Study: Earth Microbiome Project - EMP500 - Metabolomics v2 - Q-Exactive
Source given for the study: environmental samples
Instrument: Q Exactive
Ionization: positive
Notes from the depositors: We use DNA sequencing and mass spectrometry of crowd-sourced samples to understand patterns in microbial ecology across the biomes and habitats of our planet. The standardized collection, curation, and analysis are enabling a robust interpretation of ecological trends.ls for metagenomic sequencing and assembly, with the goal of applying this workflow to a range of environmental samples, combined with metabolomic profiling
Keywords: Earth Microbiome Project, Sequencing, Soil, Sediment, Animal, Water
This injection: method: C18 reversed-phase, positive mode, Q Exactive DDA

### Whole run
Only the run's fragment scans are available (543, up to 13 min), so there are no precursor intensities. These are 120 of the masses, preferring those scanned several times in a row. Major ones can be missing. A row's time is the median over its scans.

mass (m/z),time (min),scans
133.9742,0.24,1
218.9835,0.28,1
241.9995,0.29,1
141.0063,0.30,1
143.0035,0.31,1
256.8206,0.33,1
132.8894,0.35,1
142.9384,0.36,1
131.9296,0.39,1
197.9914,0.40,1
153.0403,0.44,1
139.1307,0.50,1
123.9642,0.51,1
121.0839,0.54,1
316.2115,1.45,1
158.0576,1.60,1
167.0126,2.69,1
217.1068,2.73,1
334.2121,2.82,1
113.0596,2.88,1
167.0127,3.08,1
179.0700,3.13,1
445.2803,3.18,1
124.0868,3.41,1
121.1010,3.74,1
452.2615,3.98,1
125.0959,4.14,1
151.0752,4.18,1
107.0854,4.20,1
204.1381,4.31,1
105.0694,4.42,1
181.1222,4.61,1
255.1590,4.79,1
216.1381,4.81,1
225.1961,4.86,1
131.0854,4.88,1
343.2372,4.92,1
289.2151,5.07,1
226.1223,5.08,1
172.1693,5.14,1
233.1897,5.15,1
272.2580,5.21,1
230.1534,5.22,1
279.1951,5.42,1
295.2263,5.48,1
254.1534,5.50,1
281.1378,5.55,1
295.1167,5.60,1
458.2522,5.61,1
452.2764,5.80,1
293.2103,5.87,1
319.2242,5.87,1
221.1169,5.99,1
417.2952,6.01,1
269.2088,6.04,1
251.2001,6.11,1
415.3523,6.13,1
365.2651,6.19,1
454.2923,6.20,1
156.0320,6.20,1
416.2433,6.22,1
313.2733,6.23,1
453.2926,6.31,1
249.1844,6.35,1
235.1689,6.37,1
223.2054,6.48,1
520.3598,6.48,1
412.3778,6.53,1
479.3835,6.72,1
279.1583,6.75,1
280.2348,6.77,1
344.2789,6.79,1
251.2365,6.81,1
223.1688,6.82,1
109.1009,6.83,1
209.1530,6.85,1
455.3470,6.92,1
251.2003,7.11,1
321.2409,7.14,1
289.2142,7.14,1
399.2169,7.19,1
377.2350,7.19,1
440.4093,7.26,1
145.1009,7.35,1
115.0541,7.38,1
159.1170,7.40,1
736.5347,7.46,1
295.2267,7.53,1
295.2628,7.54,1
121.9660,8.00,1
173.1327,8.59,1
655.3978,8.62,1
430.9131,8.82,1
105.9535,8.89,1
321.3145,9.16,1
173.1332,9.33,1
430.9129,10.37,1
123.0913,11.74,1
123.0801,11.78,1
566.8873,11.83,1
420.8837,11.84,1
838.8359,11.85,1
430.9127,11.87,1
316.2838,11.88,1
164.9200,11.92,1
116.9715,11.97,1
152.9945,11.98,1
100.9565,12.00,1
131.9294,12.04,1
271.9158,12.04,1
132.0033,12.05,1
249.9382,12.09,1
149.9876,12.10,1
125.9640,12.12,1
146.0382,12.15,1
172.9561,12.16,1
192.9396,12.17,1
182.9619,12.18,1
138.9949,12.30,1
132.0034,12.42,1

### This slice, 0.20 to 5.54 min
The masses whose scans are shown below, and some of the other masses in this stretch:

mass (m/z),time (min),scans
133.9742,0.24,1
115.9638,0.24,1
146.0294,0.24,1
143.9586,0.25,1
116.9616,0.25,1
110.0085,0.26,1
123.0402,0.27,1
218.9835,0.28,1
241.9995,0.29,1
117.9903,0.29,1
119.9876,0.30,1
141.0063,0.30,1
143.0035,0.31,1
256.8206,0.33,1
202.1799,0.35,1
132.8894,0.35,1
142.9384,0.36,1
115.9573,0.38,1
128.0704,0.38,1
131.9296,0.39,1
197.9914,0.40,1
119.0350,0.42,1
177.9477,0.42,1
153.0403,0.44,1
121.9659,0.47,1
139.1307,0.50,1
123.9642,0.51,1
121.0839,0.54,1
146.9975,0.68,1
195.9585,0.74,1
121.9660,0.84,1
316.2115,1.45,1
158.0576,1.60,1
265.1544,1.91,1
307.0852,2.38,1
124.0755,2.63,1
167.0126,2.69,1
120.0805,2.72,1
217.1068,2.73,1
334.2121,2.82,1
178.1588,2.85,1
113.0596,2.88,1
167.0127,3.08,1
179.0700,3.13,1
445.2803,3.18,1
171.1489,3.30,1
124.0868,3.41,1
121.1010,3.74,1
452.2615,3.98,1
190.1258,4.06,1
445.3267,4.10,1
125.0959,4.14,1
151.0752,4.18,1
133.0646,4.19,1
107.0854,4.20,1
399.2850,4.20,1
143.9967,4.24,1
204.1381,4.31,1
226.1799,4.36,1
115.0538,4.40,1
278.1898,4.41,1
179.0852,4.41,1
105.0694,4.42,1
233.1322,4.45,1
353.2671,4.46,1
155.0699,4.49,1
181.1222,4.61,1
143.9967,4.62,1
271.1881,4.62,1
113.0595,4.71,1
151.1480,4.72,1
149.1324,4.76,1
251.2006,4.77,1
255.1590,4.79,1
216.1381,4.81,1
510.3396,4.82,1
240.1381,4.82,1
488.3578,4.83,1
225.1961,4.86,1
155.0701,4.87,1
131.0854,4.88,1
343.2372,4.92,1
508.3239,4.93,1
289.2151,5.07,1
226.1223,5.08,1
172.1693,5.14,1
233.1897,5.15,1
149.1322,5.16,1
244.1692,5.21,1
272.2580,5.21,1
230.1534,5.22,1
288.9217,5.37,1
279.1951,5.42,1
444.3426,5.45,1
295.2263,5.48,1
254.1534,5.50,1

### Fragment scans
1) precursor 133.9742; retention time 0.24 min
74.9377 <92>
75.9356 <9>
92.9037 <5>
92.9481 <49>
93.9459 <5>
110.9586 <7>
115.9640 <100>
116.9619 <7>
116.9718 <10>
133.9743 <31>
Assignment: Reads as inorganic or metal-containing ion.

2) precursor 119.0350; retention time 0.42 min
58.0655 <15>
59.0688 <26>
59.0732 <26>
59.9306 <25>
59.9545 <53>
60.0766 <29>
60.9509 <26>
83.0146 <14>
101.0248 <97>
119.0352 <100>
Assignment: Best ion formula, uncertain: C5H3N4+. Another ion of the same compound would help confirm this.

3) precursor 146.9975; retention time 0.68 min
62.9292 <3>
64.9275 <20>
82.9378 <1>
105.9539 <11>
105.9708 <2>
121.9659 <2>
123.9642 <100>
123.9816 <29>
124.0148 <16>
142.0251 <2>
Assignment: Reads as inorganic or metal-containing ion.

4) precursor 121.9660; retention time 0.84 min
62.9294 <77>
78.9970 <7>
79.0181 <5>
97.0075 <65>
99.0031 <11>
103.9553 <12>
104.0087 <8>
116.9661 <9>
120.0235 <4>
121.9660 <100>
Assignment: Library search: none. Formula: undetermined. Precursor loses H2O to 103.9553.

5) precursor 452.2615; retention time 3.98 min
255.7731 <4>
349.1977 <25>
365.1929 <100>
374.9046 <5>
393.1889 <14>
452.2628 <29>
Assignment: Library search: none. Formula candidates: C22H39NNaO7+ 0.27. Precursor loses C3H9N to 393.1889.

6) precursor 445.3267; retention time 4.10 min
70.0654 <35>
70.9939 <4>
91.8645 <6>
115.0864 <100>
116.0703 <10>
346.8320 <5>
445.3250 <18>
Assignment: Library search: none. Formula candidates: C23H45N2O6+ 0.75. Top candidate: [M+H]+ of C23H44N2O6. Fragments with one fitting formula: 116.0703 C5H10NO2+, 115.0864 C5H11N2O+, 70.0654 C4H8N+.

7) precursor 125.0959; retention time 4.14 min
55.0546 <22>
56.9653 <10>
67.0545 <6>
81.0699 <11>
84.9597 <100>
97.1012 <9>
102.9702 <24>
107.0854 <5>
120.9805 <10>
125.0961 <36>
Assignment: Likely formula C8H12O ([M+H]+, ion C8H13O+). Some main peaks are unassigned, so the spectrum may be mixed.

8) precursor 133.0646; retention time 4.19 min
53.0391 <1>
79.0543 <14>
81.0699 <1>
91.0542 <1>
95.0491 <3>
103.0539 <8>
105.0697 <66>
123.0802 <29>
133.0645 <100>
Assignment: Ion formula C9H9O+; adduct and structure open. Likely class: Benzene and substituted derivatives.

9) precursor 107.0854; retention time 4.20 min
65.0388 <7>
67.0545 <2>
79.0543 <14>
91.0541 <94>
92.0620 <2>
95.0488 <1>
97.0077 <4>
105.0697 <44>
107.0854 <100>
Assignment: Ion formula C8H11+; adduct and structure open.

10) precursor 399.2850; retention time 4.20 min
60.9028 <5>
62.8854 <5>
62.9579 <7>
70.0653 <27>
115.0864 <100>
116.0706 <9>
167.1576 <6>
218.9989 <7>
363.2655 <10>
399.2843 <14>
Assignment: Best ion formula, uncertain: C21H39N2O5+. Another ion of the same compound would help confirm this.

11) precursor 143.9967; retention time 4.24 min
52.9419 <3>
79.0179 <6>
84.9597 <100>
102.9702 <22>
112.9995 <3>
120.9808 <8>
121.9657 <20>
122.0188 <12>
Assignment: Reads as inorganic or metal-containing ion.

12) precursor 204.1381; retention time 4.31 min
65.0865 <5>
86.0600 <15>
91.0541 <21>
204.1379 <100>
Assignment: Likely formula C13H17NO ([M+H]+, ion C13H18NO+).

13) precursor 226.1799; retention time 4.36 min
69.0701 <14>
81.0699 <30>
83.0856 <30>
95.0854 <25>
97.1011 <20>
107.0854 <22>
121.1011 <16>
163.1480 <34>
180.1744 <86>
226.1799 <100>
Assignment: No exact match. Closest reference: FA 13:1;O2 ([M+H-H2O]+ 227.1642), shifted by -0.9840 (+HN -O). That gives C13H24NO2+. Probably O replaced by NH (such as acid to amide); the site is not known. The formula is firmer than the structure.

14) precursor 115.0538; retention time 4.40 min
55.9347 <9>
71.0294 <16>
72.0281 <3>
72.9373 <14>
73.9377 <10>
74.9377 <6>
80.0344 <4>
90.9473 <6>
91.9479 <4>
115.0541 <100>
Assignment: Reads as inorganic or metal-containing ion. A better scan would help confirm this.

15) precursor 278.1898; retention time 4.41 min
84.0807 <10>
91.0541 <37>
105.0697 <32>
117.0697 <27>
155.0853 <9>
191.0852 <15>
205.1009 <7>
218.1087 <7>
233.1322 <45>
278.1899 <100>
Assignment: Level 2: Amitriptyline | C20H23N | [M+H]+ | CN(C)CCC=C1c2ccccc2CCc2ccccc21

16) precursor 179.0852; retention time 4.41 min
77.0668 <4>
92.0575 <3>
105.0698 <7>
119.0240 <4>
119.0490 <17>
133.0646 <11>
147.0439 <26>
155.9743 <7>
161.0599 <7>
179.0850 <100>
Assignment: Best ion formula, uncertain: C14H11+.

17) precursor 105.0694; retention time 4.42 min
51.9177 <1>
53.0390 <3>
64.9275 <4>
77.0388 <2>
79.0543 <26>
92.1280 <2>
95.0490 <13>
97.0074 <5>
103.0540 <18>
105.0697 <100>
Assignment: Ion formula C8H9+; adduct and structure open.

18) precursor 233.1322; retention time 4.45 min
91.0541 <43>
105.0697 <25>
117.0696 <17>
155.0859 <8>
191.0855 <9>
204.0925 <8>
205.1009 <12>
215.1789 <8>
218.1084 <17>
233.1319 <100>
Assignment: Ion formula C18H17+; adduct and structure open.

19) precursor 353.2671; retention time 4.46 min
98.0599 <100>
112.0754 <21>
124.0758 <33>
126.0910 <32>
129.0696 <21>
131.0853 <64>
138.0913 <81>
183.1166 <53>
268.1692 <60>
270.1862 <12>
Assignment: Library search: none. Formula: undetermined. Fragments with one fitting formula: 138.0913 C8H12NO+, 131.0853 C10H11+, 126.0910 C7H12NO+, 124.0758 C7H10NO+, 98.0599 C5H8NO+.

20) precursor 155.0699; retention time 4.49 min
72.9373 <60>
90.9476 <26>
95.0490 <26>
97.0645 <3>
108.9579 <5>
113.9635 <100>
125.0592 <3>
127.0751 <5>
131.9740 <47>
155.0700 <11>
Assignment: Ion formula C8H11O3+; adduct and structure open. Some main peaks are unassigned, so the spectrum may be mixed.

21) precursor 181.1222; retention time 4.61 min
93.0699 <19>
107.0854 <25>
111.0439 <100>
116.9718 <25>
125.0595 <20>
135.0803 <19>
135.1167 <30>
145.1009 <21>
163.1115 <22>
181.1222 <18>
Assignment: Ion formula C11H17O2+; adduct and structure open.

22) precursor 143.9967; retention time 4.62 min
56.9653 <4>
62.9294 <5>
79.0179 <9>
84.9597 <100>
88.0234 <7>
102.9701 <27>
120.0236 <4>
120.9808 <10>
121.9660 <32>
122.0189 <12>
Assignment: Reads as inorganic or metal-containing ion.

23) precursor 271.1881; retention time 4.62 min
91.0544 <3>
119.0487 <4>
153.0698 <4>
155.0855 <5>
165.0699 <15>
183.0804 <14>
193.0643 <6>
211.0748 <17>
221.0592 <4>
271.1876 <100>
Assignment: Best ion formula, uncertain: C13H28NaO4+. Another ion of the same compound would help confirm this.

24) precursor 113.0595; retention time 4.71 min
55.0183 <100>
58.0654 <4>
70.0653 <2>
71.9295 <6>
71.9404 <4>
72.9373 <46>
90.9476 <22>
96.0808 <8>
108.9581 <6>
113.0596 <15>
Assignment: Likely formula C6H8O2 ([M+H]+, ion C6H9O2+). A better scan would help confirm this.
Chance of each structure for C6H8O2 [M+H]+:
- 2-(Methoxymethyl)furan, COCc1ccco1 (0.15)
- 4-methoxy-4H-pyran, COC1C=COC=C1 (0.04)
- 3-methoxy-2-methylfuran, COc1ccoc1C (0.03)
- something else (0.78)

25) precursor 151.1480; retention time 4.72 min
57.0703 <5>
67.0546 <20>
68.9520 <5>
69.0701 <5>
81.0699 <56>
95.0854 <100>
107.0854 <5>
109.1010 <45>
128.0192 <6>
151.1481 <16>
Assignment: Ion formula C11H19+; adduct and structure open.

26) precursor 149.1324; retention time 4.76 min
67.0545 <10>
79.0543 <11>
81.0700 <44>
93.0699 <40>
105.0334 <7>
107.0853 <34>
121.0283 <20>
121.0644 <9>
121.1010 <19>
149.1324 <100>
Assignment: Ion formula C11H17+; adduct and structure open.

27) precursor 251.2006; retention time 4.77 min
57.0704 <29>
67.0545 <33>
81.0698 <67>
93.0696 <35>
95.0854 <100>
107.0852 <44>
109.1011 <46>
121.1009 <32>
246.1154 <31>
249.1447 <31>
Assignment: Ion formula C16H27O2+; adduct and structure open. Likely class: Fatty Acyls.

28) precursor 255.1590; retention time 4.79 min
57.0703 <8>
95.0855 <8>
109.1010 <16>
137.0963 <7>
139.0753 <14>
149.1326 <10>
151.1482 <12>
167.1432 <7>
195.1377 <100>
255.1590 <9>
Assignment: Likely formula C14H22O4 ([M+H]+, ion C14H23O4+).

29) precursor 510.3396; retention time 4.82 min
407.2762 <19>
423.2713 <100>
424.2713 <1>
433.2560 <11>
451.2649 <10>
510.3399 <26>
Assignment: Best ion formula, uncertain: C26H49NNaO7+.

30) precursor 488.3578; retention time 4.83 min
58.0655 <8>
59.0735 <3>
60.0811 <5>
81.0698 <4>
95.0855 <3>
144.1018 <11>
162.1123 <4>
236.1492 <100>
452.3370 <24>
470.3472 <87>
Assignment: Best ion formula, uncertain: C26H50NO7+.

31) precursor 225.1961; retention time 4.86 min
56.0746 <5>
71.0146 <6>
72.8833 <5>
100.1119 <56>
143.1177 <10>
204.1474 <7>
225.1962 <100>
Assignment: Likely Dicyclohexylurea, O=C(NC1CCCCC1)NC1CCCCC1 (C13H24N2O, [M+H]+).
Chance of each structure for C13H24N2O [M+H]+:
- Dicyclohexylurea, O=C(NC1CCCCC1)NC1CCCCC1 (0.81)
- something else (0.19)

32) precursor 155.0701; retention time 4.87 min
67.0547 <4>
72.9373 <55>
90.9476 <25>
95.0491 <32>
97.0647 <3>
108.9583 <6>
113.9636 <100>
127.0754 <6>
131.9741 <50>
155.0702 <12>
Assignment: Ion formula C8H11O3+; adduct and structure open. Some main peaks are unassigned, so the spectrum may be mixed.

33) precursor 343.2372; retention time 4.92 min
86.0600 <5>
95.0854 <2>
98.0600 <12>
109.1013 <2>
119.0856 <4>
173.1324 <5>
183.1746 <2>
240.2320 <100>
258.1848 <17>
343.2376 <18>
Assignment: Formula C21H30N2O2 ([M+H]+), rings plus double bonds: 8. No structure assigned.

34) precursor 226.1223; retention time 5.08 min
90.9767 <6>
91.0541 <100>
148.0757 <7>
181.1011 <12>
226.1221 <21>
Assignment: Ion formula C15H16NO+; adduct and structure open.

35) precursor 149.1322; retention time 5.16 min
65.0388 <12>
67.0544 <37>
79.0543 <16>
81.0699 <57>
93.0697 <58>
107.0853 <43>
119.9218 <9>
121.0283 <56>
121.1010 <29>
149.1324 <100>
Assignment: Ion formula C11H17+; adduct and structure open.

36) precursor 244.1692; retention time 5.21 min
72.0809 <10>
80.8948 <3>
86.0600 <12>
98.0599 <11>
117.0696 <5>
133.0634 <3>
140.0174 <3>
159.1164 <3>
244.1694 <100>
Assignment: Ion formula C16H22NO+; adduct and structure open.

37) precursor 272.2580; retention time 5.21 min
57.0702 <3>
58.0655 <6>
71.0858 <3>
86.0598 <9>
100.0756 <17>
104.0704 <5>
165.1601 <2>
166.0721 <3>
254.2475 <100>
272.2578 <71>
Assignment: Likely formula C16H33NO2 ([M+H]+, ion C16H34NO2+).
Chance of each structure for C16H33NO2 [M+H]+:
- CCCCCCCCCCCCN1CCOC(O)C1 (in silico) (0.11)
- something else (0.89)

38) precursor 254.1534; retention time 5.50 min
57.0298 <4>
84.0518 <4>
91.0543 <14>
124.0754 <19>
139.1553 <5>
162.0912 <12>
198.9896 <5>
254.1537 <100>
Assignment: Ion formula C17H20NO+; adduct and structure open.
Chance of each structure for C17H20NO [M]+:
- benzyl-dimethyl-phenacylazanium, C[N+](C)(CC(=O)c1ccccc1)Cc1ccccc1 (0.12)
- something else (0.88)

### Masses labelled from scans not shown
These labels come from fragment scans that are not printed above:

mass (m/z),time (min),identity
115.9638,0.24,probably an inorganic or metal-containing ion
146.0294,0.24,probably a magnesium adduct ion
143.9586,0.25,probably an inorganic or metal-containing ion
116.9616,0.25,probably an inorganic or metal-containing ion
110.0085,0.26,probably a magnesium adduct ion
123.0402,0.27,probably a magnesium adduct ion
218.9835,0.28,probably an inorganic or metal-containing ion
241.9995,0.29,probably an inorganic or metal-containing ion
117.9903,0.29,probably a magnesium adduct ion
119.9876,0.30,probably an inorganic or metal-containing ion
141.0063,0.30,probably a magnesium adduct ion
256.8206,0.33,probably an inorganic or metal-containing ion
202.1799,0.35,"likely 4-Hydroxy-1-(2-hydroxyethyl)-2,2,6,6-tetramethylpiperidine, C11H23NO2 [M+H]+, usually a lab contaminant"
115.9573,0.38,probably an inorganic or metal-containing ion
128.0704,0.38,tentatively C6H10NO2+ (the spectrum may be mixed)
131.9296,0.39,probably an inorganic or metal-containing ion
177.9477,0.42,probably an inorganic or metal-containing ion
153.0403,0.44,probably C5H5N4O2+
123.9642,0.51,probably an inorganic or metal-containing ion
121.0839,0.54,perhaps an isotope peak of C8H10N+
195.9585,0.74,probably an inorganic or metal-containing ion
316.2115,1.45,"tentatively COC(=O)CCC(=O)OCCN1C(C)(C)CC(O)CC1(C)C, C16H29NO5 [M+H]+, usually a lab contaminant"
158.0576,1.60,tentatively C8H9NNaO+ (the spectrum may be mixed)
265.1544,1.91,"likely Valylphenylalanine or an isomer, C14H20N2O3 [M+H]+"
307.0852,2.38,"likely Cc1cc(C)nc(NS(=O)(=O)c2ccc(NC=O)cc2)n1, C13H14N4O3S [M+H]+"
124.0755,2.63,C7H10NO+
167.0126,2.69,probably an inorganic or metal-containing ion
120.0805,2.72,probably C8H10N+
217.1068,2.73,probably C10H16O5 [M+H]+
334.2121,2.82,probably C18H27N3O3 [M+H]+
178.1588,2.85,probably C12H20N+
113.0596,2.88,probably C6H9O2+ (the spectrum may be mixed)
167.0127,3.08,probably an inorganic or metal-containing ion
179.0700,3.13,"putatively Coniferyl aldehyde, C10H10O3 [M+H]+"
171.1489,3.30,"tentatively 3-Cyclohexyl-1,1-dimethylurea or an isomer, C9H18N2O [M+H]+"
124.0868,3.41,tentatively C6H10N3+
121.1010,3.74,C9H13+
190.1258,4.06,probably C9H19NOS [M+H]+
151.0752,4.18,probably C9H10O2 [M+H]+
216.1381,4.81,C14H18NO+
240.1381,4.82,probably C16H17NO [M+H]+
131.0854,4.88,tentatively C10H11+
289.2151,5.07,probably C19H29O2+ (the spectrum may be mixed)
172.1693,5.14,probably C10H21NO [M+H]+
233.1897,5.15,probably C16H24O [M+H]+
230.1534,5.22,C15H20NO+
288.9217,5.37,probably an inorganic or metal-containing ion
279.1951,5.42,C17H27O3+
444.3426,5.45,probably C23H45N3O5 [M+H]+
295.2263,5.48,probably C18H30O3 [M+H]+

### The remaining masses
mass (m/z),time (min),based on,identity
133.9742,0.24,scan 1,probably an inorganic or metal-containing ion
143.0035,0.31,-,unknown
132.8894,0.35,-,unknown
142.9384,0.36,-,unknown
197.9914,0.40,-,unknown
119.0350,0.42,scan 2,tentatively C5H3N4+
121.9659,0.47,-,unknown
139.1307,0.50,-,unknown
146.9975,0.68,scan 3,probably an inorganic or metal-containing ion
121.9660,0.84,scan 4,unknown
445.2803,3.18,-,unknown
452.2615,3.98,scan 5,unknown
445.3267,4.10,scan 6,unknown
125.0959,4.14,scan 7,probably C8H12O [M+H]+ (the spectrum may be mixed)
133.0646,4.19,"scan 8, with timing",probably [M+H-H2O]+ of the molecule that gives 151.0752 (C9H10O2)
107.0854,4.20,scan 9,C8H11+
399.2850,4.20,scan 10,tentatively C21H39N2O5+
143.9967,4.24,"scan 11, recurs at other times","probably an inorganic or metal-containing ion (perhaps background, or a peak's tail)"
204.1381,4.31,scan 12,probably C13H17NO [M+H]+
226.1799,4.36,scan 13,C13H24NO2+
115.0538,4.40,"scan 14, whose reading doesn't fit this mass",unknown
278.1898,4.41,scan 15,"putatively Amitriptyline, C20H23N [M+H]+"
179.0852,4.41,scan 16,tentatively C14H11+
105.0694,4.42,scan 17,probably C8H9+
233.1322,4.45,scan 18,C18H17+
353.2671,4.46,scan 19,unknown
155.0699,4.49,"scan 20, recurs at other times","probably C8H11O3+ (the spectrum may be mixed) (perhaps background, or a peak's tail)"
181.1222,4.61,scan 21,C11H17O2+
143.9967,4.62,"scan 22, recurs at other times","probably an inorganic or metal-containing ion (perhaps background, or a peak's tail)"
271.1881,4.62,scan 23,tentatively C13H28NaO4+
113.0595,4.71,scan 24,probably C6H8O2 [M+H]+
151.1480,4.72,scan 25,C11H19+
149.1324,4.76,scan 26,C11H17+
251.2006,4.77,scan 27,C16H27O2+
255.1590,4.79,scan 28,probably C14H22O4 [M+H]+
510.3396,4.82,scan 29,tentatively C26H49NNaO7+
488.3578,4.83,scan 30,tentatively C26H50NO7+
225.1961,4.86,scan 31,"likely Dicyclohexylurea, C13H24N2O [M+H]+, usually a lab contaminant"
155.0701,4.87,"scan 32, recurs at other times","probably C8H11O3+ (the spectrum may be mixed) (perhaps background, or a peak's tail)"
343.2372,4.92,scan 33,probably C21H30N2O2 [M+H]+
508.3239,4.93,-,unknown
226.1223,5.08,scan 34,C15H16NO+
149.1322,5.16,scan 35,C11H17+
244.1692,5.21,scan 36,C16H22NO+
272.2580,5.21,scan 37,probably C16H33NO2 [M+H]+
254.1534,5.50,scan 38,C17H20NO+

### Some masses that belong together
- At 4.18 min, 2 masses probably come from one molecule, C9H10O2: 151.0752 [M+H]+ and 133.0646 [M+H-H2O]+.